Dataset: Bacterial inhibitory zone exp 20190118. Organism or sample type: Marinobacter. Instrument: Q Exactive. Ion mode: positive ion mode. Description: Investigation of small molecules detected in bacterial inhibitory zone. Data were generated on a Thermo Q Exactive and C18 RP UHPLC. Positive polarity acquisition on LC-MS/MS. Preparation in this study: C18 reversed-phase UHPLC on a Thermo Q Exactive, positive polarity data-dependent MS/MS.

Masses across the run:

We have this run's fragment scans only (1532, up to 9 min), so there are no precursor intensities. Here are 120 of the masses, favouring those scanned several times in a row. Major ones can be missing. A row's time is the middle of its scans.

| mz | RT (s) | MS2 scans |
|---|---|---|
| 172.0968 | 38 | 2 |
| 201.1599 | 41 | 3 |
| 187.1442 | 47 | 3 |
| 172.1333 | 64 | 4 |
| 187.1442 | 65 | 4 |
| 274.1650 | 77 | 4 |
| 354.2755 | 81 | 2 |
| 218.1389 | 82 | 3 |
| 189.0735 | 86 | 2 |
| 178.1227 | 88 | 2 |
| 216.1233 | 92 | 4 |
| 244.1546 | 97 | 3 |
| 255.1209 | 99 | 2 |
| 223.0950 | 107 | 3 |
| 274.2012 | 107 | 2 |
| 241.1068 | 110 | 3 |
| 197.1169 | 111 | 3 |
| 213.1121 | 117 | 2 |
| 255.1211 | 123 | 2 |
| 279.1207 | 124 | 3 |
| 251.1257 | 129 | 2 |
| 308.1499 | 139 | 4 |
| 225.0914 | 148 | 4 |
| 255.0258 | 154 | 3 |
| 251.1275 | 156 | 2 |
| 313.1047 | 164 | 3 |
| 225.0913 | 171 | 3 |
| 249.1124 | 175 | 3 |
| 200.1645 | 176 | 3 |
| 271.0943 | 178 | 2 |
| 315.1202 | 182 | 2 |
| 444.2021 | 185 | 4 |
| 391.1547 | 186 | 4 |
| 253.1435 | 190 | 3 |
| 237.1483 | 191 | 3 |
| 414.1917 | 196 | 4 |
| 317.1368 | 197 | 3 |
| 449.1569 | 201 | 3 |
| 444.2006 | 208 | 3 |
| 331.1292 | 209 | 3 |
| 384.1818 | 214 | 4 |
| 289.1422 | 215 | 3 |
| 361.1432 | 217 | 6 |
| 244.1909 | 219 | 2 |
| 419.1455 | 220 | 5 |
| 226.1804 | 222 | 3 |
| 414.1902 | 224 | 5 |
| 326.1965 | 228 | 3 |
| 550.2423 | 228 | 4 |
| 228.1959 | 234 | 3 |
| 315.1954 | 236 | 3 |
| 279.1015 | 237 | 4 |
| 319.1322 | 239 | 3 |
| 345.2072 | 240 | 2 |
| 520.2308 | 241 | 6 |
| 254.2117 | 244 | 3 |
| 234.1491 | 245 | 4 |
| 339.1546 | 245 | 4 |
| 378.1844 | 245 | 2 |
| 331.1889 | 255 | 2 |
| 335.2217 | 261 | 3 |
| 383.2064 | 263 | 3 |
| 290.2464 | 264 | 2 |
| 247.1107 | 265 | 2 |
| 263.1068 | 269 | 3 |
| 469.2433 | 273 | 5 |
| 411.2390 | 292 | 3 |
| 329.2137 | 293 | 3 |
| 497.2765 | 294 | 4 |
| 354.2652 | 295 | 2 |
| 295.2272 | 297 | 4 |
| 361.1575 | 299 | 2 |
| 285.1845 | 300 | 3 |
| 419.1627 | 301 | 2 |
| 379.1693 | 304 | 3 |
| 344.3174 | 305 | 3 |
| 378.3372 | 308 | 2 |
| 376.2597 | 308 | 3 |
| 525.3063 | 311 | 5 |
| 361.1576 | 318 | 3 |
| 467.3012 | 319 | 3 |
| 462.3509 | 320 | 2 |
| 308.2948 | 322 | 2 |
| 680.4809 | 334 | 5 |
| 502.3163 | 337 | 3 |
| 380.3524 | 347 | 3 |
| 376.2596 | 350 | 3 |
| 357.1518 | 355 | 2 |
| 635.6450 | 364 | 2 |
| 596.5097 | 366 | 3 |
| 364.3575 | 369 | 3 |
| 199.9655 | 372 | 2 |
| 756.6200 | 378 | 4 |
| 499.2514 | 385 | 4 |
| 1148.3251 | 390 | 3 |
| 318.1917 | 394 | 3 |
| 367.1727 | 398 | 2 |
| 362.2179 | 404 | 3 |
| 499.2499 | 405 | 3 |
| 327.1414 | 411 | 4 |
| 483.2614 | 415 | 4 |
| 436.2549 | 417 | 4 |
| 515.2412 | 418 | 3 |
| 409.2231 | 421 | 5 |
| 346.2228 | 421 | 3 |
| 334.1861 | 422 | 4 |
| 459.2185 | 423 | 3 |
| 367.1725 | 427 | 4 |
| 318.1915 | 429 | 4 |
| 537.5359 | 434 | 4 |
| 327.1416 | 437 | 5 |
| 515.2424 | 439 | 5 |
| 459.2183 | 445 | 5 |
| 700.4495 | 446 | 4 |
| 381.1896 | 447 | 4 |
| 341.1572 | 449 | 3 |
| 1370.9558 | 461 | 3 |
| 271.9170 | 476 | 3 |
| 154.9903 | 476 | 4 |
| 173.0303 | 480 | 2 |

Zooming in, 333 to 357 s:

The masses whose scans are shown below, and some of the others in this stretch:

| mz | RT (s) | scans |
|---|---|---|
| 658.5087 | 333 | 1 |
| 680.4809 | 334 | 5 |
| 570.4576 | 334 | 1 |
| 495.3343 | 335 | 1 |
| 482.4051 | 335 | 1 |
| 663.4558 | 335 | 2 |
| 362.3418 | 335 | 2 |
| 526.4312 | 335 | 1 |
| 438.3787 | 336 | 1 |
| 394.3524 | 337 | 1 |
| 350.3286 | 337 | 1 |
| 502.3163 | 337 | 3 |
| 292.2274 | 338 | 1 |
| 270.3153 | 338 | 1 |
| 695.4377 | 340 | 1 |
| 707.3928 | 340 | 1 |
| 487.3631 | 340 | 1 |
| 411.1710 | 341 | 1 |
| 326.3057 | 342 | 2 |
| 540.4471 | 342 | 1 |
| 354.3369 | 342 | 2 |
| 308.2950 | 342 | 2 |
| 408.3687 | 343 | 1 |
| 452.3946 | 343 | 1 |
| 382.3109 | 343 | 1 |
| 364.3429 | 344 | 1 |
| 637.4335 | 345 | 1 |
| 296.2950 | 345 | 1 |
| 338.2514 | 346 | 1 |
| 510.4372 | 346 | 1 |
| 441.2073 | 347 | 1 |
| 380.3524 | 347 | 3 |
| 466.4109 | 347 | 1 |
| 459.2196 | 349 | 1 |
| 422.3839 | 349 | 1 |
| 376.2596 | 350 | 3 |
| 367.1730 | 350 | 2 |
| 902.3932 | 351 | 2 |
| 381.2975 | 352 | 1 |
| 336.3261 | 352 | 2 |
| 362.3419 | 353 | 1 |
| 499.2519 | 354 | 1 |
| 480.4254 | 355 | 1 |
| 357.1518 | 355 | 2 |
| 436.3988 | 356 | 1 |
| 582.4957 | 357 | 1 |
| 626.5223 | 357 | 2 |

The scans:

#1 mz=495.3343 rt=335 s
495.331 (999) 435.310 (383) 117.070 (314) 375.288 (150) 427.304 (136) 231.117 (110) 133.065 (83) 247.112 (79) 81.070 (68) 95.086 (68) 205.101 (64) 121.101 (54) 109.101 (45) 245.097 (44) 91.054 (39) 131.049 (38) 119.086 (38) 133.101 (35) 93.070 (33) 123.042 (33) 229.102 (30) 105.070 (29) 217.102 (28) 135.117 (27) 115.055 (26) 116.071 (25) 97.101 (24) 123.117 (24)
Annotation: Precursor loses C2H4O2 to 435.310. By mass alone: 121.101 C9H13+, 109.101 C8H13+, 95.086 C7H11+, 91.054 C7H7+, 81.070 C6H9+. Formula candidates: C25H51O7S+ 0.10; C28H47O7+ 0.09.

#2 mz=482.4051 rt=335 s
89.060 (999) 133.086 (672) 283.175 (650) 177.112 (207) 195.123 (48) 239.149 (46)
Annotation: Assigned ions: 283.175 C12H27O7+, 239.149 C10H23O6+, 195.123 C8H19O5+. Ion C25H56NO7+, likely [M+NH4]+ of C25H52O7; structure open. Class: Organooxygen compounds.
Ranked candidates for C25H52O7 [M+NH4]+:
- CCCCCCCCCCCCCOCCOCCOCCOCCOCCOCCO (0.27)
- CCCCCCCCCCCC(C)OCCOCCOCCOCCOCCOCCO (in silico) (0.08)
- other (0.65)

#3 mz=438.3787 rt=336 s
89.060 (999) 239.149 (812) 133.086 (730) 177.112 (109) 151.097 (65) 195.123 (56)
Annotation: Peaks explained: 239.149 C10H23O6+, 151.097 C6H15O4+. Ion C23H52NO6+, likely [M+NH4]+ of C23H48O6; structure open.
Ranked candidates for C23H48O6 [M+NH4]+:
- 2-[2-[2-[2-(2-tridecoxyethoxy)ethoxy]ethoxy]ethoxy]ethanol, CCCCCCCCCCCCCOCCOCCOCCOCCOCCO (0.20)
- CCCCCCCCCCCC(C)OCCOCCOCCOCCOCCO (in silico) (0.11)
- other (0.69)

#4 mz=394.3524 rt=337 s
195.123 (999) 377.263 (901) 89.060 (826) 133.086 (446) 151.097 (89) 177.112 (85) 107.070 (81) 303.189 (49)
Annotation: Assigned product ions: 195.123 C8H19O5+, 151.097 C6H15O4+, 107.070 C4H11O3+. Ion C21H48NO5+, likely [M+NH4]+ of C21H44O5; structure open.
Ranked candidates for C21H44O5 [M+NH4]+:
- 2-[2-[2-(2-tridecoxyethoxy)ethoxy]ethoxy]ethanol, CCCCCCCCCCCCCOCCOCCOCCOCCO (0.13)
- 2-[2-[2-(2-tridecan-7-yloxyethoxy)ethoxy]ethoxy]ethanol, CCCCCCC(CCCCCC)OCCOCCOCCOCCO (0.06)
- CCCCCCCCCCCC(C)OCCOCCOCCOCCO (in silico) (0.04)
- other (0.77)

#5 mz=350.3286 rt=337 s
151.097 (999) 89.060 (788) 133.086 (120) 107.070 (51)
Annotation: Peaks explained: 151.097 C6H15O4+, 107.070 C4H11O3+. [M+NH4]+ of C19H40O4; a weak lead is 2-[2-(2-tridecoxyethoxy)ethoxy]ethanol, CCCCCCCCCCCCCOCCOCCOCCO or something close to it. Class: Organooxygen compounds.

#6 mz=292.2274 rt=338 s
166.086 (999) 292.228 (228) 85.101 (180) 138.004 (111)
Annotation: Assigned ions: 166.086 C9H12NO2+, 85.101 C6H13+. Ion C18H30NO2+, likely [M+H]+ of C18H29NO2; structure open.
Ranked candidates for C18H29NO2 [M+H]+:
- 2-(nonan-2-ylamino)-3-phenylpropanoic acid, CCCCCCCC(C)NC(Cc1ccccc1)C(=O)O (0.24)
- other (0.76)

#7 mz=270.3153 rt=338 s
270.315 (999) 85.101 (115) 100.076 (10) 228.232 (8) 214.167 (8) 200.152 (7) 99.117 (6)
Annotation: Fragment formulas: 99.117 C7H15+, 85.101 C6H13+. Ion formula C18H40N+; adduct and structure open. Class: Organonitrogen compounds.

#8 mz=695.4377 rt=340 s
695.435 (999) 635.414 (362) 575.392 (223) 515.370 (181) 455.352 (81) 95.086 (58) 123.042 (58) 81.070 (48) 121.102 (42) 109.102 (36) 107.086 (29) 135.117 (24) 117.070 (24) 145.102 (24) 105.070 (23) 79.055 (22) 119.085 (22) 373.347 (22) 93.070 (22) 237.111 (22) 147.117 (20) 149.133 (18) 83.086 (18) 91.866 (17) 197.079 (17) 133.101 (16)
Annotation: Precursor loses C2H4O2 to 635.414, C6H12O6 to 515.370. By mass alone: 121.102 C9H13+, 109.102 C8H13+, 107.086 C8H11+, 95.086 C7H11+, 81.070 C6H9+. Formula candidates: C38H63O11+ 0.24.

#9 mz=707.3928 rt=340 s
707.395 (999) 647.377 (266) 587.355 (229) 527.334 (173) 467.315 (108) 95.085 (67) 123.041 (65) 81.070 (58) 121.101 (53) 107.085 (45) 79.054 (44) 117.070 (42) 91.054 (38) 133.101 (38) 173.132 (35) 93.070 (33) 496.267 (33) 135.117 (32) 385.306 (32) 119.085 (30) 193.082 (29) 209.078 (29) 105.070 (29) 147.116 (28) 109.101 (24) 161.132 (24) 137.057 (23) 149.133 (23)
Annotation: Precursor loses C6H12O6 to 527.334. By mass alone: 149.133 C11H17+, 93.070 C7H9+.

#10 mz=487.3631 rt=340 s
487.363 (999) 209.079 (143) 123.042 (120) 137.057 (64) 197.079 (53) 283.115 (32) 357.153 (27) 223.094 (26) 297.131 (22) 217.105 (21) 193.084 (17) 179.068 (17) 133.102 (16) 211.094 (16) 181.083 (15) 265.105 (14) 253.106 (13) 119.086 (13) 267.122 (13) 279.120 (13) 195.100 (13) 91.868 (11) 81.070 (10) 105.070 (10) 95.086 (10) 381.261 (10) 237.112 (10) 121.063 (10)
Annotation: Ion formula probably C25H52NaO7+. This ion alone may not settle the call.

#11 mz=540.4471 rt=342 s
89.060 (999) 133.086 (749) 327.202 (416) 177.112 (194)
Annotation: [M+NH4]+ of C28H58O8; a weak lead is CCCCCCCCCCCCCCOCCOCCOCCOCCOCCOCCOCCO or something close to it. Class: Organooxygen compounds.

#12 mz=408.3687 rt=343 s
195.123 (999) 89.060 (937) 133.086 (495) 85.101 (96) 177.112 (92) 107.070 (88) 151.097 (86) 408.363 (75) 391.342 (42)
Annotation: Assigned product ions: 195.123 C8H19O5+, 151.097 C6H15O4+, 107.070 C4H11O3+, 85.101 C6H13+. [M+NH4]+ of C22H46O5; a weak lead is 2-[2-[2-(2-tetradecoxyethoxy)ethoxy]ethoxy]ethanol, CCCCCCCCCCCCCCOCCOCCOCCOCCO or something close to it. Class: Organooxygen compounds.

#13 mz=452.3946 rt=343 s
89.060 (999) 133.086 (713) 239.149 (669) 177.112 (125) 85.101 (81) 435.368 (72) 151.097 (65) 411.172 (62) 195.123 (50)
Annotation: Fragments: 435.368 C24H51O6+, 239.149 C10H23O6+, 85.101 C6H13+. [M+NH4]+ of C24H50O6; probably CCCCCCCCCCCCCCOCCOCCOCCOCCOCCO or a near isomer.

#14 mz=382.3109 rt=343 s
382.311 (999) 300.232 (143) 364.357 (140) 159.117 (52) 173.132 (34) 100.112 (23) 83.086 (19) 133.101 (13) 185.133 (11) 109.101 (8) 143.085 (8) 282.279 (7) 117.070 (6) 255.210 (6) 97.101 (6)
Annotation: Fragments: 300.232 C20H30NO+, 173.132 C13H17+, 159.117 C12H15+, 133.101 C10H13+, 100.112 C6H14N+, 83.086 C6H11+. [M+H]+ of C26H39NO; a weak lead is CC(C)c1ccc2c(c1)CCC1C(C)(C(=O)NC3CCCCC3)CCCC21C or something close to it. Class: Prenol lipids.
Ranked candidates for C26H39NO [M+H]+:
- CC(C)c1ccc2c(c1)CCC1C(C)(C(=O)NC3CCCCC3)CCCC21C (0.37)
- C=C1CC23CCC4C(C)(C(=O)NC5CCCCC5)CCCC4(C)C2=CCC1C3 (0.12)
- other (0.51)

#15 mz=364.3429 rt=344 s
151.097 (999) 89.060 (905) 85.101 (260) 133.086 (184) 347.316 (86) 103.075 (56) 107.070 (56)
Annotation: Assigned ions: 347.316 C20H43O4+, 151.097 C6H15O4+, 85.101 C6H13+. [M+NH4]+ of C20H42O4; a weak lead is 2-[2-(2-tetradecoxyethoxy)ethoxy]ethanol, CCCCCCCCCCCCCCOCCOCCOCCO or something close to it.

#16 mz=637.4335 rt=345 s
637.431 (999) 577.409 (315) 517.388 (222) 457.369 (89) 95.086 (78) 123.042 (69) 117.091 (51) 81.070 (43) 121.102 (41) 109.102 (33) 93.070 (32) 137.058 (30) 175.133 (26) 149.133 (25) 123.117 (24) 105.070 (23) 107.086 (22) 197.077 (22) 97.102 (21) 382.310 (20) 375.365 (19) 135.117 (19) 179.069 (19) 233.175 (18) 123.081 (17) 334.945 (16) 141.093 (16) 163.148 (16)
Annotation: Precursor loses C2H4O2 to 577.409, C6H12O6 to 457.369. By mass alone: 121.102 C9H13+, 109.102 C8H13+, 95.086 C7H11+, 93.070 C7H9+, 81.070 C6H9+.

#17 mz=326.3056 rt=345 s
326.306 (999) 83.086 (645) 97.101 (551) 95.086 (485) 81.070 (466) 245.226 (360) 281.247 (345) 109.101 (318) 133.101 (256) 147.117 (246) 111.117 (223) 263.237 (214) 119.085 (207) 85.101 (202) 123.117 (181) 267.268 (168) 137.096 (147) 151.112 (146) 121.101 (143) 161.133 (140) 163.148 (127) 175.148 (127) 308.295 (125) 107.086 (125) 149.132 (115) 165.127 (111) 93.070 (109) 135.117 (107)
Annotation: Precursor loses H2O to 308.295, C2H7N to 281.247. Peaks explained: 97.101 C7H13+, 95.086 C7H11+, 83.086 C6H11+, 81.070 C6H9+. Ion C20H40NO2+, likely [M+H]+ of C20H39NO2; structure open.

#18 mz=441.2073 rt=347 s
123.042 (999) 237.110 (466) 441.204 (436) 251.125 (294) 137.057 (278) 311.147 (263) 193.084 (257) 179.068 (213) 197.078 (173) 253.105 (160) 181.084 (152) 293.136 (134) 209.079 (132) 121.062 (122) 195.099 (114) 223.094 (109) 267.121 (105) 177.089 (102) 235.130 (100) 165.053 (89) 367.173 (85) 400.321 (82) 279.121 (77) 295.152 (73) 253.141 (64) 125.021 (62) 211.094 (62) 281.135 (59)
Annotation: Fragments: 251.125 C12H20NaO4+, 237.110 C11H18NaO4+, 193.084 C9H14NaO3+, 179.068 C8H12NaO3+, 137.057 C6H10NaO2+, 123.042 C5H8NaO2+. Ion C20H34NaO9+, likely [M+Na]+ of C20H34O9; structure open.

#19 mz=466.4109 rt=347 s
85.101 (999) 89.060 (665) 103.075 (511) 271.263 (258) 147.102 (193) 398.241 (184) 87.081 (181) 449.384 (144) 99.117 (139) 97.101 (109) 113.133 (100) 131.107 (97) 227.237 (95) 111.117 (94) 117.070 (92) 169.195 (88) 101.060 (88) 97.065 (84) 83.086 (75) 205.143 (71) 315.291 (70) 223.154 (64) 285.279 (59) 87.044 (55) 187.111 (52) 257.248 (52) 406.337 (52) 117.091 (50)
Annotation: Precursor loses NH3 to 449.384. Assigned ions: 103.075 C5H11O2+, 85.101 C6H13+. Ion C25H56NO6+, likely [M+NH4]+ of C25H52O6; structure open.
Ranked candidates for C25H52O6 [M+NH4]+:
- CCCCCCCCCCCCOCC(C)OCC(C)OCC(C)OCCOCCO (0.14)
- other (0.86)

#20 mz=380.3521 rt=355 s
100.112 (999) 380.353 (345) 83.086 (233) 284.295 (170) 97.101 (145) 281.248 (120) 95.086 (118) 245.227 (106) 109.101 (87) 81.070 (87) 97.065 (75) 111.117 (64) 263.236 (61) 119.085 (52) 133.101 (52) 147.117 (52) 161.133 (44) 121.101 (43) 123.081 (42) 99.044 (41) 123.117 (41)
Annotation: Assigned ions: 284.295 C18H38NO+, 100.112 C6H14N+, 83.086 C6H11+. Ion C24H46NO2+, likely [M+H]+ of C24H45NO2; structure open.

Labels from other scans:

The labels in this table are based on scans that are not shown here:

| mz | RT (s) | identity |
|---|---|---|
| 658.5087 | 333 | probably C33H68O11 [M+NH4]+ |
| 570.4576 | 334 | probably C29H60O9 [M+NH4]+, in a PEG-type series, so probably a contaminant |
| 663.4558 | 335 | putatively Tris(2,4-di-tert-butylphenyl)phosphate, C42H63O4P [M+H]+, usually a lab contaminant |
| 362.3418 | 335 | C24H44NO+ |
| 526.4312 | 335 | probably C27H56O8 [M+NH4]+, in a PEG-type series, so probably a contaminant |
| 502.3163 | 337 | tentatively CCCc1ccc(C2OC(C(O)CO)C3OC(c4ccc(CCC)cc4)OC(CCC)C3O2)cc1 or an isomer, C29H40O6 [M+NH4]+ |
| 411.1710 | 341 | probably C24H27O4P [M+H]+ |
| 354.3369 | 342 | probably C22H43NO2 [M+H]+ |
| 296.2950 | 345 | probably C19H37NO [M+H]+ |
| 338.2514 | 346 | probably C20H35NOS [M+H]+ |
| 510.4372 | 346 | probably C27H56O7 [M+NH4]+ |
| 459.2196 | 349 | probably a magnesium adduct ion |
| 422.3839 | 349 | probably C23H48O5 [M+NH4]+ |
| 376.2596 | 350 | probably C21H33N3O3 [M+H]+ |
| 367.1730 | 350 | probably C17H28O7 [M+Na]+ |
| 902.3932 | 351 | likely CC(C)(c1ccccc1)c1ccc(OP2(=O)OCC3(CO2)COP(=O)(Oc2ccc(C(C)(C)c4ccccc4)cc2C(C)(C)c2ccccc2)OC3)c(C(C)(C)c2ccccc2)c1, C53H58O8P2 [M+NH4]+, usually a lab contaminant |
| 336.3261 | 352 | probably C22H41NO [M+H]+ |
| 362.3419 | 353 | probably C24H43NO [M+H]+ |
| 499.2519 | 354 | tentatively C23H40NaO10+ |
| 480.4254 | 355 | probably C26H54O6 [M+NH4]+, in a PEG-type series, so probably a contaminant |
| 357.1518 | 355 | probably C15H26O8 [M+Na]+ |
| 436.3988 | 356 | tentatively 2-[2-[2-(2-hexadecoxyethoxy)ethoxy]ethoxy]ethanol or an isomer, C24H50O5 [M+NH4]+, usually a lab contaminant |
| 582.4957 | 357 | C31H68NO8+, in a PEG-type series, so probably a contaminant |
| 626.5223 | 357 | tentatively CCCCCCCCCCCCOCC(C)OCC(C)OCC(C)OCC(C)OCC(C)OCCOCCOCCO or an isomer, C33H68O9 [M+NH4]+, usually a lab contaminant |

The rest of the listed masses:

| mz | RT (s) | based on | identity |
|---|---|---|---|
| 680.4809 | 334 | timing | probably [M+NH4]+ of the molecule that gives 663.4558 (putatively Tris(2,4-di-tert-butylphenyl)phosphate), usually a lab contaminant |
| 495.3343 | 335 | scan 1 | unassigned |
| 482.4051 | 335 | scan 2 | probably C25H52O7 [M+NH4]+, in a PEG-type series, so probably a contaminant |
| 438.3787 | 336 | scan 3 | probably C23H48O6 [M+NH4]+, in a PEG-type series, so probably a contaminant |
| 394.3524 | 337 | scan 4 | probably C21H44O5 [M+NH4]+, in a PEG-type series, so probably a contaminant |
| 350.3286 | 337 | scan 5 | tentatively 2-[2-(2-tridecoxyethoxy)ethoxy]ethanol or an isomer, C19H40O4 [M+NH4]+, usually a lab contaminant |
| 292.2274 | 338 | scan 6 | probably C18H29NO2 [M+H]+ |
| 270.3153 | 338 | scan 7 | C18H40N+ |
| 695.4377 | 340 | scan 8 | unassigned |
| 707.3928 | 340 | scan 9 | unassigned |
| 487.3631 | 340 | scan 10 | tentatively C25H52NaO7+ |
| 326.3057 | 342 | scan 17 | probably C20H39NO2 [M+H]+ |
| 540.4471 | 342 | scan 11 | tentatively CCCCCCCCCCCCCCOCCOCCOCCOCCOCCOCCOCCO or an isomer, C28H58O8 [M+NH4]+, usually a lab contaminant |
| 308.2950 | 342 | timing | probably [M+H-H2O]+ of the molecule that gives 326.3057 (C20H39NO2) |
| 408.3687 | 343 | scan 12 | tentatively 2-[2-[2-(2-tetradecoxyethoxy)ethoxy]ethoxy]ethanol or an isomer, C22H46O5 [M+NH4]+, usually a lab contaminant |
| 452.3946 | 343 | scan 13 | likely CCCCCCCCCCCCCCOCCOCCOCCOCCOCCO or an isomer, C24H50O6 [M+NH4]+, usually a lab contaminant |
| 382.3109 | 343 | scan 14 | tentatively CC(C)c1ccc2c(c1)CCC1C(C)(C(=O)NC3CCCCC3)CCCC21C or an isomer, C26H39NO [M+H]+ |
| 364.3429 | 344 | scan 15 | tentatively 2-[2-(2-tetradecoxyethoxy)ethoxy]ethanol or an isomer, C20H42O4 [M+NH4]+, usually a lab contaminant |
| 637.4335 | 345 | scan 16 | unassigned |
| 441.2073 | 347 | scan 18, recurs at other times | probably C20H34O9 [M+Na]+ (perhaps background, or a peak's tail) |
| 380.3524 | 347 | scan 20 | probably C24H45NO2 [M+H]+ |
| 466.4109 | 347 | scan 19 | probably C25H52O6 [M+NH4]+ |
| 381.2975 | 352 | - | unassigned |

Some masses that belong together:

- At 335 s, 2 masses probably come from one molecule, putatively Tris(2,4-di-tert-butylphenyl)phosphate (C42H63O4P), usually a lab contaminant: 663.4558 [M+H]+ and 680.4809 [M+NH4]+.
- At 342 s, 2 masses probably come from one molecule, C20H39NO2: 326.3057 [M+H]+ and 308.2950 [M+H-H2O]+.